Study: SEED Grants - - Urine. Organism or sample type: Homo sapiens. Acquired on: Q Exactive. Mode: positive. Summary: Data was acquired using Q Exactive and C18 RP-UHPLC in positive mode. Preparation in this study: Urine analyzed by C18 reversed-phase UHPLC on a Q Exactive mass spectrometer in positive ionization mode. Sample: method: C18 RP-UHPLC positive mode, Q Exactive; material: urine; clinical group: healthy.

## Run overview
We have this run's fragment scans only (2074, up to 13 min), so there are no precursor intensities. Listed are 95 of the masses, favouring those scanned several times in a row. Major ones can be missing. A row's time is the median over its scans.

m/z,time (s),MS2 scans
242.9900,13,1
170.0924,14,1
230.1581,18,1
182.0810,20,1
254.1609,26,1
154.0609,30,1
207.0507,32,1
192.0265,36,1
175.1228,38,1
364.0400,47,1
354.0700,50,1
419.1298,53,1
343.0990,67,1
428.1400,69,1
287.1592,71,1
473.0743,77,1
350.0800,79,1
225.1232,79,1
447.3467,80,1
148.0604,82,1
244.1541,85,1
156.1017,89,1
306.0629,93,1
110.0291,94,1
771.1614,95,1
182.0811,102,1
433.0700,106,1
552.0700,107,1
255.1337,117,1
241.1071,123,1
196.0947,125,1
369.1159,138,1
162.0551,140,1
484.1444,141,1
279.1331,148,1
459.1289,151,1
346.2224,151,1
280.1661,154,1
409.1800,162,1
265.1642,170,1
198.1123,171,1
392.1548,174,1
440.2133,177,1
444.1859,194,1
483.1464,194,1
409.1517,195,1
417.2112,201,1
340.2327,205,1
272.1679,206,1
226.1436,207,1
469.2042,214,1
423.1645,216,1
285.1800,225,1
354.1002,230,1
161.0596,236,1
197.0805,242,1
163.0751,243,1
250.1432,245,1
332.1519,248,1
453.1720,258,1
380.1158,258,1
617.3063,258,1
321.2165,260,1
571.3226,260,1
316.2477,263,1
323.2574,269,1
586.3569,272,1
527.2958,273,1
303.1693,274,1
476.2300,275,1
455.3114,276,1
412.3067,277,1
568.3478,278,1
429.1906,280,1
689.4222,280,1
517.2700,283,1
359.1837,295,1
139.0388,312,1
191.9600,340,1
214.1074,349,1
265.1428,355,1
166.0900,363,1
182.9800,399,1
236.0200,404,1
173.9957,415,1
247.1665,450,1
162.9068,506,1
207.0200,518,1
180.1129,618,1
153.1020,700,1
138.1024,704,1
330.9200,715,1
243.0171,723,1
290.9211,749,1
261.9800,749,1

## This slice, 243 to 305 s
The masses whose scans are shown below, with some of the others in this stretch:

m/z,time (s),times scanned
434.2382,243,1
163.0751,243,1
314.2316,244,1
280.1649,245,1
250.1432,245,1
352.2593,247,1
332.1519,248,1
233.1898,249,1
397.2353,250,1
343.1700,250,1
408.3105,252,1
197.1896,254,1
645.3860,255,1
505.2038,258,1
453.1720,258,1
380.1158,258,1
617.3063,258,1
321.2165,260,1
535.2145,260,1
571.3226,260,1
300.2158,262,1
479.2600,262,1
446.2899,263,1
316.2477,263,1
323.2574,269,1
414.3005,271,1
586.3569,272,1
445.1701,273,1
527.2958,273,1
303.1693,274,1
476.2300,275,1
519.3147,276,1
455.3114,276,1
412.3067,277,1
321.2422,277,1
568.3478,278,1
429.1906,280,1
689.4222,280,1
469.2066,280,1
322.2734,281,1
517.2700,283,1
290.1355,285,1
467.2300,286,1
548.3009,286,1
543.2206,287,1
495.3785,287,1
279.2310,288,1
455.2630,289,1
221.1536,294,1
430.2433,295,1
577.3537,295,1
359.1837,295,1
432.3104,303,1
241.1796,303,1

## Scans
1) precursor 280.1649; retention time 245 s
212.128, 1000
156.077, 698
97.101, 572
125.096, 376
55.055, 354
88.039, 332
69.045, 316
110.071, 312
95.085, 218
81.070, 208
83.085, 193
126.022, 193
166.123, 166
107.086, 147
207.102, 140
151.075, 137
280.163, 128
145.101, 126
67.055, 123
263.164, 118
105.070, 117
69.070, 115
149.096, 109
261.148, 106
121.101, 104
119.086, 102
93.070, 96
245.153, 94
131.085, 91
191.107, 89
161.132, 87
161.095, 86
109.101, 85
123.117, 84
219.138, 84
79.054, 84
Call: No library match. Candidate ion formulas, none certain: C14H22N3O3+ 0.68. If right, neutral C14H21N3O3, [M+H]+. Under C14H22N3O3+: peaks explained: 212.128 C11H18NO3+, 207.102 C12H15O3+, 191.107 C12H15O2+, 166.123 C10H16NO+, 161.132 C12H17+, 161.095 C11H13O+, 156.077 C6H10N3O2+, 151.075 C9H11O2+, 149.096 C10H13O+, 145.101 C11H13+, 131.085 C10H11+, 125.096 C8H13O+, 123.117 C9H15+, 121.101 C9H13+, 119.086 C9H11+, 110.071 C5H8N3+, 109.101 C8H13+, 107.086 C8H11+, 105.070 C8H9+, 97.101 C7H13+, 95.085 C7H11+, 93.070 C7H9+, 88.039 C3H6NO2+, 83.085 C6H11+, 81.070 C6H9+, 79.054 C6H7+, 69.070 C5H9+, 69.045 C3H5N2+, 67.055 C5H7+, 55.055 C4H7+.

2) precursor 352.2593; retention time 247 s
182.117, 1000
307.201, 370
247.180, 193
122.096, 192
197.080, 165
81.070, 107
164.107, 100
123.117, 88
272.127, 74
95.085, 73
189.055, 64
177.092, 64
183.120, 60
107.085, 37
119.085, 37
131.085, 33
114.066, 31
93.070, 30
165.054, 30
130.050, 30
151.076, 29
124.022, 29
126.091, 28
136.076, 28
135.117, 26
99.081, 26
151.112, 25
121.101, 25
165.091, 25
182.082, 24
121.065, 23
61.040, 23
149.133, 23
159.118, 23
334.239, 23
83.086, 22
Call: Best ion formula, uncertain: C19H34N3O3+. Confidence 0.82.
Peak formulas, by exact mass:
- 307.201: C17H27N2O3+ (C2H7N lost)
- 247.180: C15H23N2O+
- 197.080: C8H11N3O3+•
- 189.055: C11H9O3+
- 182.117: C10H16NO2+
- 177.092: C11H13O2+
- 164.107: C10H14NO+
- 123.117: C9H15+
- 122.096: C8H12N+
- 95.085: C7H11+
- 81.070: C6H9+

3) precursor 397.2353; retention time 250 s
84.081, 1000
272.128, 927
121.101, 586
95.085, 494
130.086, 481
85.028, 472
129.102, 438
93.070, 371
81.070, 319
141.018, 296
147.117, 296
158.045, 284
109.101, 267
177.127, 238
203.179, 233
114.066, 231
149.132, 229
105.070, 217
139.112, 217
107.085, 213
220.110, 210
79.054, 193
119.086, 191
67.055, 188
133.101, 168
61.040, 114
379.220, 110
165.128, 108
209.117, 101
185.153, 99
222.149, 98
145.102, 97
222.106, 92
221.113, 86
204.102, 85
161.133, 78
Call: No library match. No formula scored well. Fragments with one fitting formula: 165.128 C11H17O+, 161.133 C12H17+, 149.132 C11H17+, 147.117 C11H15+, 145.102 C11H13+, 139.112 C9H15O+, 133.101 C10H13+, 130.086 C6H12NO2+, 129.102 C6H13N2O+, 121.101 C9H13+, 119.086 C9H11+, 114.066 C4H8N3O+, 109.101 C8H13+, 107.085 C8H11+, 105.070 C8H9+, 95.085 C7H11+, 93.070 C7H9+, 85.028 C4H5O2+, 84.081 C5H10N+, 81.070 C6H9+, 79.054 C6H7+, 67.055 C5H7+. Commonly read as 84.081 (lysine or pipecolate immonium), though other structures fit.

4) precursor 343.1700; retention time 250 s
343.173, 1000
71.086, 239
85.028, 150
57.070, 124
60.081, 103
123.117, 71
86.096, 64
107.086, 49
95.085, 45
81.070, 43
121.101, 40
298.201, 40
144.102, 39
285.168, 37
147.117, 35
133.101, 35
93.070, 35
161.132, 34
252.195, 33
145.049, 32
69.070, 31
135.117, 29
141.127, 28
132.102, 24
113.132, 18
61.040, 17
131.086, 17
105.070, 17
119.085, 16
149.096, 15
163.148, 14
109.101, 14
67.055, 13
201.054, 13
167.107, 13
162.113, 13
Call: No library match. Candidate ion formulas, none certain: C12H27N2O9+ 0.25. Fragments with one fitting formula: 163.148 C12H19+, 162.113 C7H16NO3+, 161.132 C12H17+, 149.096 C10H13O+, 147.117 C11H15+, 144.102 C7H14NO2+, 141.127 C9H17O+, 135.117 C10H15+, 133.101 C10H13+, 132.102 C6H14NO2+, 131.086 C10H11+, 123.117 C9H15+, 121.101 C9H13+, 119.085 C9H11+, 113.132 C8H17+, 109.101 C8H13+, 107.086 C8H11+, 105.070 C8H9+, 95.085 C7H11+, 93.070 C7H9+, 86.096 C5H12N+, 85.028 C4H5O2+, 81.070 C6H9+, 71.086 C5H11+, 69.070 C5H9+, 67.055 C5H7+, 60.081 C3H10N+, 57.070 C4H9+. Commonly read as 86.096 (leucine or isoleucine immonium), 85.028 (the acylcarnitine marker), though other structures fit.

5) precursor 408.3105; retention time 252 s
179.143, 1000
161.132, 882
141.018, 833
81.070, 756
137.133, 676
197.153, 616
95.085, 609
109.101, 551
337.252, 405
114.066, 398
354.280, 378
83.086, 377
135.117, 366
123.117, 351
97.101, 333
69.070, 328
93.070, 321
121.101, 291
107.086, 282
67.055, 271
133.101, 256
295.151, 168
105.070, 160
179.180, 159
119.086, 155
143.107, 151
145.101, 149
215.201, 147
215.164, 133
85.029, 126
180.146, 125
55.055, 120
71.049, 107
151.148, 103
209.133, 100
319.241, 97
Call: Likely formula C24H41NO4 ([M+H]+, ion C24H42NO4+). Confidence 0.72. Class: Steroids and steroid derivatives.
Ranked candidates:
- CC(CCC(N)=O)C1CCC2C3C(O)CC4CC(O)CCC4(C)C3CC(O)C12C as [M+H]+ 25%
- Apocholic acid, CC(CCC(=O)O)C1CCC2=C3CCC4CC(O)CCC4(C)C3CC(O)C21C as [M+NH4]+ 5%
- 3a,7k-chenodeoxy-cholic-acid, CC(CCC(=O)O)C1CCC2C3C(=O)CC4CC(O)CCC4(C)C3CCC12C as [M+NH4]+ 4%
- none of these 66%
Peak formulas, by exact mass:
- 354.280: C24H36NO+ (3 H2O lost)
- 337.252: C24H33O+
- 319.241: C24H31+
- 215.201: C13H27O2+
- 215.164: C12H23O3+
- 209.133: C16H17+
- 197.153: C12H21O2+
- 179.180: C13H23+
- 179.143: C12H19O+
- 161.132: C12H17+
- 151.148: C11H19+
- 145.101: C11H13+
- 143.107: C8H15O2+
- 141.018: C6H5O4+
- 137.133: C10H17+
- 135.117: C10H15+
- 133.101: C10H13+
- 123.117: C9H15+
- 121.101: C9H13+
- 119.086: C9H11+
- 109.101: C8H13+
- 107.086: C8H11+
- 105.070: C8H9+
- 97.101: C7H13+
- 95.085: C7H11+
- 93.070: C7H9+
- 85.029: C4H5O2+
- 83.086: C6H11+
- 81.070: C6H9+
- 71.049: C4H7O+
- 69.070: C5H9+
- 67.055: C5H7+
- 55.055: C4H7+

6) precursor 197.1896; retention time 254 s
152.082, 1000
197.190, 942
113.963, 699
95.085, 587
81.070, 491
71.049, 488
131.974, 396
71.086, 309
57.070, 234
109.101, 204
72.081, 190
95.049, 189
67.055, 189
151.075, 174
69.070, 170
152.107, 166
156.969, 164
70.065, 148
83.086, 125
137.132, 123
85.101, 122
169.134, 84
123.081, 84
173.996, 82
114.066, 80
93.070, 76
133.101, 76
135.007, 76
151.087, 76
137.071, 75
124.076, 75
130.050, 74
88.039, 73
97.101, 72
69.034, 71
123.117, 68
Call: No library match. No formula scored well. Fragments with one fitting formula: 137.132 C10H17+, 123.117 C9H15+, 109.101 C8H13+, 97.101 C7H13+, 95.085 C7H11+, 85.101 C6H13+, 83.086 C6H11+, 81.070 C6H9+, 71.086 C5H11+, 71.049 C4H7O+, 69.070 C5H9+, 69.034 C4H5O+, 67.055 C5H7+, 57.070 C4H9+.

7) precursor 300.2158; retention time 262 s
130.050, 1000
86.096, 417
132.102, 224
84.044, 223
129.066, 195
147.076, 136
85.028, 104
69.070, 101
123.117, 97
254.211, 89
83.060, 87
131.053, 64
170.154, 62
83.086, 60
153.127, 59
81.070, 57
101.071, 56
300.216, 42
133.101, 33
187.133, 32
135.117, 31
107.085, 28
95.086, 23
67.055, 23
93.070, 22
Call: Likely formula C16H29NO4 ([M+H]+, ion C16H30NO4+). A better scan would help confirm this. Confidence 0.70.
Peak formulas, by exact mass:
- 300.216: C16H30NO4+ (precursor)
- 254.211: C15H28NO2+ (CH2O2 lost)
- 170.154: C10H20NO+
- 153.127: C10H17O+
- 132.102: C6H14NO2+
- 130.050: C5H8NO3+
- 123.117: C9H15+
- 86.096: C5H12N+
- 85.028: C4H5O2+
- 84.044: C4H6NO+
- 83.086: C6H11+
- 81.070: C6H9+
- 69.070: C5H9+

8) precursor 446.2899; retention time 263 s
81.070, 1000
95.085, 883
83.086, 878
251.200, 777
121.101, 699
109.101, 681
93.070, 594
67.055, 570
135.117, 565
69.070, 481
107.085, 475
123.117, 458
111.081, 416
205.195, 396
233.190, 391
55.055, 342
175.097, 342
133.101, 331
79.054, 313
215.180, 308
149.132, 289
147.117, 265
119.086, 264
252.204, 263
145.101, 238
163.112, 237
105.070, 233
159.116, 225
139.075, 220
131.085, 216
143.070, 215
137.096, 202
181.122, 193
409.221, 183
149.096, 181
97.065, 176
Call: Ion formula C26H40NO5+; adduct and structure open. A better scan would help confirm this. Confidence 0.97.
Peak formulas, by exact mass:
- 251.200: C16H27O2+
- 233.190: C16H25O+
- 215.180: C16H23+
- 205.195: C15H25+
- 181.122: C11H17O2+
- 175.097: C8H15O4+
- 163.112: C11H15O+
- 159.116: C12H15+
- 149.132: C11H17+
- 149.096: C10H13O+
- 147.117: C11H15+
- 145.101: C11H13+
- 143.070: C7H11O3+
- 139.075: C8H11O2+
- 137.096: C9H13O+
- 135.117: C10H15+
- 133.101: C10H13+
- 131.085: C10H11+
- 123.117: C9H15+
- 121.101: C9H13+
- 119.086: C9H11+
- 111.081: C7H11O+
- 109.101: C8H13+
- 107.085: C8H11+
- 105.070: C8H9+
- 97.065: C6H9O+
- 95.085: C7H11+
- 93.070: C7H9+
- 83.086: C6H11+
- 81.070: C6H9+
- 79.054: C6H7+
- 69.070: C5H9+
- 67.055: C5H7+
- 55.055: C4H7+

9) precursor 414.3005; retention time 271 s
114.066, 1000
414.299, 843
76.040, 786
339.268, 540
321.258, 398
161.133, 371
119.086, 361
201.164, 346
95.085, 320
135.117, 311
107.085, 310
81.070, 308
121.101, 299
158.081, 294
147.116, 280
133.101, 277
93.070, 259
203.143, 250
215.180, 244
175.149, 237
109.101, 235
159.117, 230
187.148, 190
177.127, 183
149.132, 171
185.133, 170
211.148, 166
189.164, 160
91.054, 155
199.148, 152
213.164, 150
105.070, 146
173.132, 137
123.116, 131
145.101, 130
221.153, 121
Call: Ion formula C26H40NO3+; adduct and structure open. Confidence 1.00. Class: Steroids and steroid derivatives.
Peak formulas, by exact mass:
- 414.299: C26H40NO3+ (precursor)
- 339.268: C24H35O+ (C2H5NO2 lost)
- 321.258: C24H33+ (C2H7NO3 lost)
- 221.153: C14H21O2+
- 215.180: C16H23+
- 213.164: C16H21+
- 211.148: C16H19+
- 203.143: C14H19O+
- 201.164: C15H21+
- 199.148: C15H19+
- 189.164: C14H21+
- 187.148: C14H19+
- 185.133: C14H17+
- 177.127: C12H17O+
- 175.149: C13H19+
- 173.132: C13H17+
- 161.133: C12H17+
- 159.117: C12H15+
- 158.081: C7H12NO3+
- 149.132: C11H17+
- 147.116: C11H15+
- 145.101: C11H13+
- 135.117: C10H15+
- 133.101: C10H13+
- 123.116: C9H15+
- 121.101: C9H13+
- 119.086: C9H11+
- 109.101: C8H13+
- 107.085: C8H11+
- 105.070: C8H9+
- 95.085: C7H11+
- 93.070: C7H9+
- 91.054: C7H7+
- 81.070: C6H9+
- 76.040: C2H6NO2+

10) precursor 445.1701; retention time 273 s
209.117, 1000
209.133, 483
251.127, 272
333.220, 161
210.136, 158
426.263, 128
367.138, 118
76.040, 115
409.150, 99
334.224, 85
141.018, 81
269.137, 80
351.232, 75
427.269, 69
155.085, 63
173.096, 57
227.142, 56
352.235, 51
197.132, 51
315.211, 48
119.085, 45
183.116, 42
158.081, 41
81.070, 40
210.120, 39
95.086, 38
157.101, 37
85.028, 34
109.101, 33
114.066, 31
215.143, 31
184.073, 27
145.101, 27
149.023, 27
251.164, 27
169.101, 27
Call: Best ion formula, uncertain: C20H29O11+. Another ion of the same compound would help confirm this. Confidence 0.62.
Peak formulas, by exact mass:
- 409.150: C20H25O9+ (2 H2O lost)
- 367.138: C18H23O8+ (C2H6O3 lost)
- 269.137: C14H21O5+
- 251.127: C14H19O4+
- 227.142: C16H19O+
- 209.133: C16H17+
- 209.117: C12H17O3+
- 197.132: C15H17+
- 183.116: C14H15+
- 173.096: C12H13O+
- 155.085: C12H11+
- 141.018: C6H5O4+
- 119.085: C9H11+
- 81.070: C6H9+

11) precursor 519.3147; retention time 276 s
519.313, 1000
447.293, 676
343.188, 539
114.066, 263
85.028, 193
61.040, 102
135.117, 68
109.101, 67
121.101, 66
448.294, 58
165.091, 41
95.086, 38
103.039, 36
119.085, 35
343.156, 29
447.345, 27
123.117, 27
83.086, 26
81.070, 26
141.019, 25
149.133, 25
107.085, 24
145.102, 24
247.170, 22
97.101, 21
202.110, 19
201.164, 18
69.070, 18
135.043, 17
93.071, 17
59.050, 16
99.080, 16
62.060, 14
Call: Likely formula C24H48O10 ([M+Na]+, ion C24H48NaO10+). Another ion of the same compound would help confirm this. Confidence 0.87.
Peak formulas, by exact mass:
- 519.313: C24H48NaO10+ (precursor)
- 447.293: C21H44NaO8+ (C3H4O2 lost)
- 165.091: C10H13O2+
- 135.117: C10H15+
- 123.117: C9H15+
- 121.101: C9H13+
- 119.085: C9H11+
- 109.101: C8H13+
- 103.039: C4H7O3+
- 95.086: C7H11+
- 85.028: C4H5O2+

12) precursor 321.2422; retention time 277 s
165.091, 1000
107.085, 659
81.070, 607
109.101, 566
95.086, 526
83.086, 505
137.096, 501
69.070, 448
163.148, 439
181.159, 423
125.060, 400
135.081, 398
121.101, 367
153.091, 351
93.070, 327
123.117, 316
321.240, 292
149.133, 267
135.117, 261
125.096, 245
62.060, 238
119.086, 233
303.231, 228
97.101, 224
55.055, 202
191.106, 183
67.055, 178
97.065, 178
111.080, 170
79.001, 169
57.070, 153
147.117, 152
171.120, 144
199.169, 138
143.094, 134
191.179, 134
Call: Likely formula C20H32O3 ([M+H]+, ion C20H33O3+). Confidence 0.84.
Ranked candidates for C20H32O3 [M+H]+:
- CC1=CC(=O)CC2C1(C)CCC(C)C2(C)CCC(C)CC(=O)O 8%
- CC(C=O)=CC1(C(=O)OC2CC(C)CCC2C(C)C)CC1(C)C 4%
- CCC(C)CC(C)CC(C)C=C(C)c1oc(=O)c(C)c(O)c1C 4%
- none of these 84%
Peak formulas, by exact mass:
- 321.240: C20H33O3+ (precursor)
- 303.231: C20H31O2+ (H2O lost)
- 199.169: C12H23O2+
- 191.179: C14H23+
- 191.106: C12H15O2+
- 181.159: C12H21O+
- 165.091: C10H13O2+
- 163.148: C12H19+
- 153.091: C9H13O2+
- 149.133: C11H17+
- 147.117: C11H15+
- 137.096: C9H13O+
- 135.117: C10H15+
- 135.081: C9H11O+
- 125.096: C8H13O+
- 125.060: C7H9O2+
- 123.117: C9H15+
- 121.101: C9H13+
- 119.086: C9H11+
- 111.080: C7H11O+
- 109.101: C8H13+
- 107.085: C8H11+
- 97.101: C7H13+
- 97.065: C6H9O+
- 95.086: C7H11+
- 93.070: C7H9+
- 83.086: C6H11+
- 81.070: C6H9+
- 69.070: C5H9+
- 67.055: C5H7+
- 57.070: C4H9+
- 55.055: C4H7+

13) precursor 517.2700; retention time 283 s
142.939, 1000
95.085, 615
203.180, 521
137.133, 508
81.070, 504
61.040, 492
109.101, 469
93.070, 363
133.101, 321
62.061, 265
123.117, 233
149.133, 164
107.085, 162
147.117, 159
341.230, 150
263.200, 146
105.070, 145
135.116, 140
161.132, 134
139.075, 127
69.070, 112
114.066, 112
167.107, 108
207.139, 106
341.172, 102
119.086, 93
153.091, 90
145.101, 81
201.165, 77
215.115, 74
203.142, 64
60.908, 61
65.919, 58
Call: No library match. No formula scored well. Fragments with one fitting formula: 161.132 C12H17+, 149.133 C11H17+, 147.117 C11H15+, 145.101 C11H13+, 137.133 C10H17+, 135.116 C10H15+, 133.101 C10H13+, 123.117 C9H15+, 119.086 C9H11+, 114.066 C4H8N3O+, 109.101 C8H13+, 107.085 C8H11+, 105.070 C8H9+, 95.085 C7H11+, 93.070 C7H9+, 81.070 C6H9+, 69.070 C5H9+, 62.061 C2H8NO+.

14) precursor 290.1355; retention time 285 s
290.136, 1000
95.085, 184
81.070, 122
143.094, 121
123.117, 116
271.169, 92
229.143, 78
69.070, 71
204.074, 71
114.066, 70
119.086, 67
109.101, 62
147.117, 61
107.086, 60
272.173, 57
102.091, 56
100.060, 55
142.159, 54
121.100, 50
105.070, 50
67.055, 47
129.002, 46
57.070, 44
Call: Best ion formula, uncertain: C14H21NNaO4+. Confidence 0.51.
Peak formulas, by exact mass:
- 290.136: C14H21NNaO4+ (precursor)
- 147.117: C11H15+
- 123.117: C9H15+
- 121.100: C9H13+
- 119.086: C9H11+
- 109.101: C8H13+
- 107.086: C8H11+
- 105.070: C8H9+
- 102.091: C5H12NO+
- 95.085: C7H11+
- 81.070: C6H9+
- 69.070: C5H9+
- 67.055: C5H7+
- 57.070: C4H9+

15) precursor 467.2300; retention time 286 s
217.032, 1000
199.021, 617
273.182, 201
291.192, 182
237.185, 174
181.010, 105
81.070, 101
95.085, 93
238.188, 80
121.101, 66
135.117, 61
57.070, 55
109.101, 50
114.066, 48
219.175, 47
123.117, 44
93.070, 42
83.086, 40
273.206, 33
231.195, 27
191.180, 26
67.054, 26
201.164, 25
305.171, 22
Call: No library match. No formula scored well. Fragments with one fitting formula: 135.117 C10H15+, 121.101 C9H13+, 95.085 C7H11+, 81.070 C6H9+, 57.070 C4H9+.

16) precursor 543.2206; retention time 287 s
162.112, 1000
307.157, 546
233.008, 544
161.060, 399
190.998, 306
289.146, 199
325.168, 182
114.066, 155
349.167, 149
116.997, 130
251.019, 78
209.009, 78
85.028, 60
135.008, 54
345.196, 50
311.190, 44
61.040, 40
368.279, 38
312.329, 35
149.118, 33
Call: Best ion formula, uncertain: C27H36NaO10+. Another ion of the same compound would help confirm this.

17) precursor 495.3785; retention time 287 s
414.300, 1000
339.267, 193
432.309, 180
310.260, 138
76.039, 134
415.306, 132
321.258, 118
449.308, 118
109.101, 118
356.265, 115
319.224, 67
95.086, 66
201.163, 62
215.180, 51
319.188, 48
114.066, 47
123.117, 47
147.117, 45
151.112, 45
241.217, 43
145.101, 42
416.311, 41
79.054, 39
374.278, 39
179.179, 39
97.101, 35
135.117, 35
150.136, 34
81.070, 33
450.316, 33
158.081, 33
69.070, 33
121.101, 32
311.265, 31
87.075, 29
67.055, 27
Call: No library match. Candidate ion formulas, none certain: C28H51N2O5+ 0.34. Fragments with one fitting formula: 109.101 C8H13+, 95.086 C7H11+, 76.039 C2H6NO2+.

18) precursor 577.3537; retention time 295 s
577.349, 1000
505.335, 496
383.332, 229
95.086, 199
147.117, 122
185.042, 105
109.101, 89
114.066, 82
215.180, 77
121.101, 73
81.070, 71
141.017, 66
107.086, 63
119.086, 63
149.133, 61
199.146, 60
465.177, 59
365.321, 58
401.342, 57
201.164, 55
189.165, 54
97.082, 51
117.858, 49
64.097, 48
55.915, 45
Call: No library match. No formula scored well. Fragments with one fitting formula: 149.133 C11H17+, 147.117 C11H15+, 121.101 C9H13+, 119.086 C9H11+, 114.066 C4H8N3O+, 109.101 C8H13+, 107.086 C8H11+, 95.086 C7H11+, 81.070 C6H9+.

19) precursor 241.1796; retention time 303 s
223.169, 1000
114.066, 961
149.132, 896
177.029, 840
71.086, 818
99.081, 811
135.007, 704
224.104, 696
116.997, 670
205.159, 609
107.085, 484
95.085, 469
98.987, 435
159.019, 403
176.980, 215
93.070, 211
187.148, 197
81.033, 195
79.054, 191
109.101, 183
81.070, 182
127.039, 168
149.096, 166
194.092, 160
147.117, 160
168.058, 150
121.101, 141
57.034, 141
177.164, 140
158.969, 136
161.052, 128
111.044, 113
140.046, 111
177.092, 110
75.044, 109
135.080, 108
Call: Likely formula C14H24O3 ([M+H]+, ion C14H25O3+). Confidence 0.84.
Peak formulas, by exact mass:
- 223.169: C14H23O2+ (H2O lost)
- 205.159: C14H21O+ (2 H2O lost)
- 187.148: C14H19+ (3 H2O lost)
- 177.164: C13H21+ (CH2O2 + H2O lost)
- 149.132: C11H17+ (C3H8O3 lost)
- 147.117: C11H15+
- 127.039: C6H7O3+
- 121.101: C9H13+
- 111.044: C6H7O2+
- 109.101: C8H13+
- 107.085: C8H11+
- 99.081: C6H11O+
- 95.085: C7H11+
- 93.070: C7H9+
- 81.070: C6H9+
- 81.033: C5H5O+
- 79.054: C6H7+
- 75.044: C3H7O2+
- 71.086: C5H11+
- 57.034: C3H5O+

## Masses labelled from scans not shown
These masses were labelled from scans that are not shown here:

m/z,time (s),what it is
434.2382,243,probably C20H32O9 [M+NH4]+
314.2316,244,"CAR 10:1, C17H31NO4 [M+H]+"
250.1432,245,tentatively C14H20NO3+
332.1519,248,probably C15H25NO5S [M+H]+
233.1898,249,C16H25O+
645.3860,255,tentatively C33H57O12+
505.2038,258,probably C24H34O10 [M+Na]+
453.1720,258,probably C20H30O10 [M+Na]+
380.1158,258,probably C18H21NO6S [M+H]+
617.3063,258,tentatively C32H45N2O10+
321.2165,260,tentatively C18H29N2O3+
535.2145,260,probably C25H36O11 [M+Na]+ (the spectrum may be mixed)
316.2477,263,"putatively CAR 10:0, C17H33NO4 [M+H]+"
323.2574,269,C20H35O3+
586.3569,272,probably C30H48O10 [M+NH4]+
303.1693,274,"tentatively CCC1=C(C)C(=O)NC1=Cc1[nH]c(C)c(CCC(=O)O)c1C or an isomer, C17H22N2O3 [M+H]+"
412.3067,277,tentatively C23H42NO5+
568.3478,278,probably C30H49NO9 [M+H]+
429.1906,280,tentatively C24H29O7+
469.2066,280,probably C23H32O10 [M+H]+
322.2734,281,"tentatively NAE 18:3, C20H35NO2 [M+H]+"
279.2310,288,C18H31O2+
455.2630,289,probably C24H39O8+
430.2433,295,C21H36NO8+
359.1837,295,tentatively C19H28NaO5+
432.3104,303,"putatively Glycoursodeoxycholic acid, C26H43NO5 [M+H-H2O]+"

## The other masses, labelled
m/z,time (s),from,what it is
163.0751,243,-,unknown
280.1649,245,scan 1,unknown
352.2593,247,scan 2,tentatively C19H34N3O3+
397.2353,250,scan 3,unknown
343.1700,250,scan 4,unknown
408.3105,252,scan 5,probably C24H41NO4 [M+H]+
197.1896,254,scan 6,unknown
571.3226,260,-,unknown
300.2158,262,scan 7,probably C16H29NO4 [M+H]+
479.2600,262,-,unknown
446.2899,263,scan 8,probably C26H40NO5+
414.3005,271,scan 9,C26H40NO3+
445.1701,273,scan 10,tentatively C20H29O11+
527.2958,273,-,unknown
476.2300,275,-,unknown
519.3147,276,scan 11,probably C24H48O10 [M+Na]+
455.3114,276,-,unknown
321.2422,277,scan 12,probably C20H32O3 [M+H]+
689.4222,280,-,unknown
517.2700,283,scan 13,unknown
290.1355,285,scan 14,tentatively C14H21NNaO4+
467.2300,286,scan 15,unknown
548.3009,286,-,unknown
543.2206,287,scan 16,tentatively C27H36NaO10+
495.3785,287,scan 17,unknown
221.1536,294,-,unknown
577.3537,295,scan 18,unknown
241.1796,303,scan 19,probably C14H24O3 [M+H]+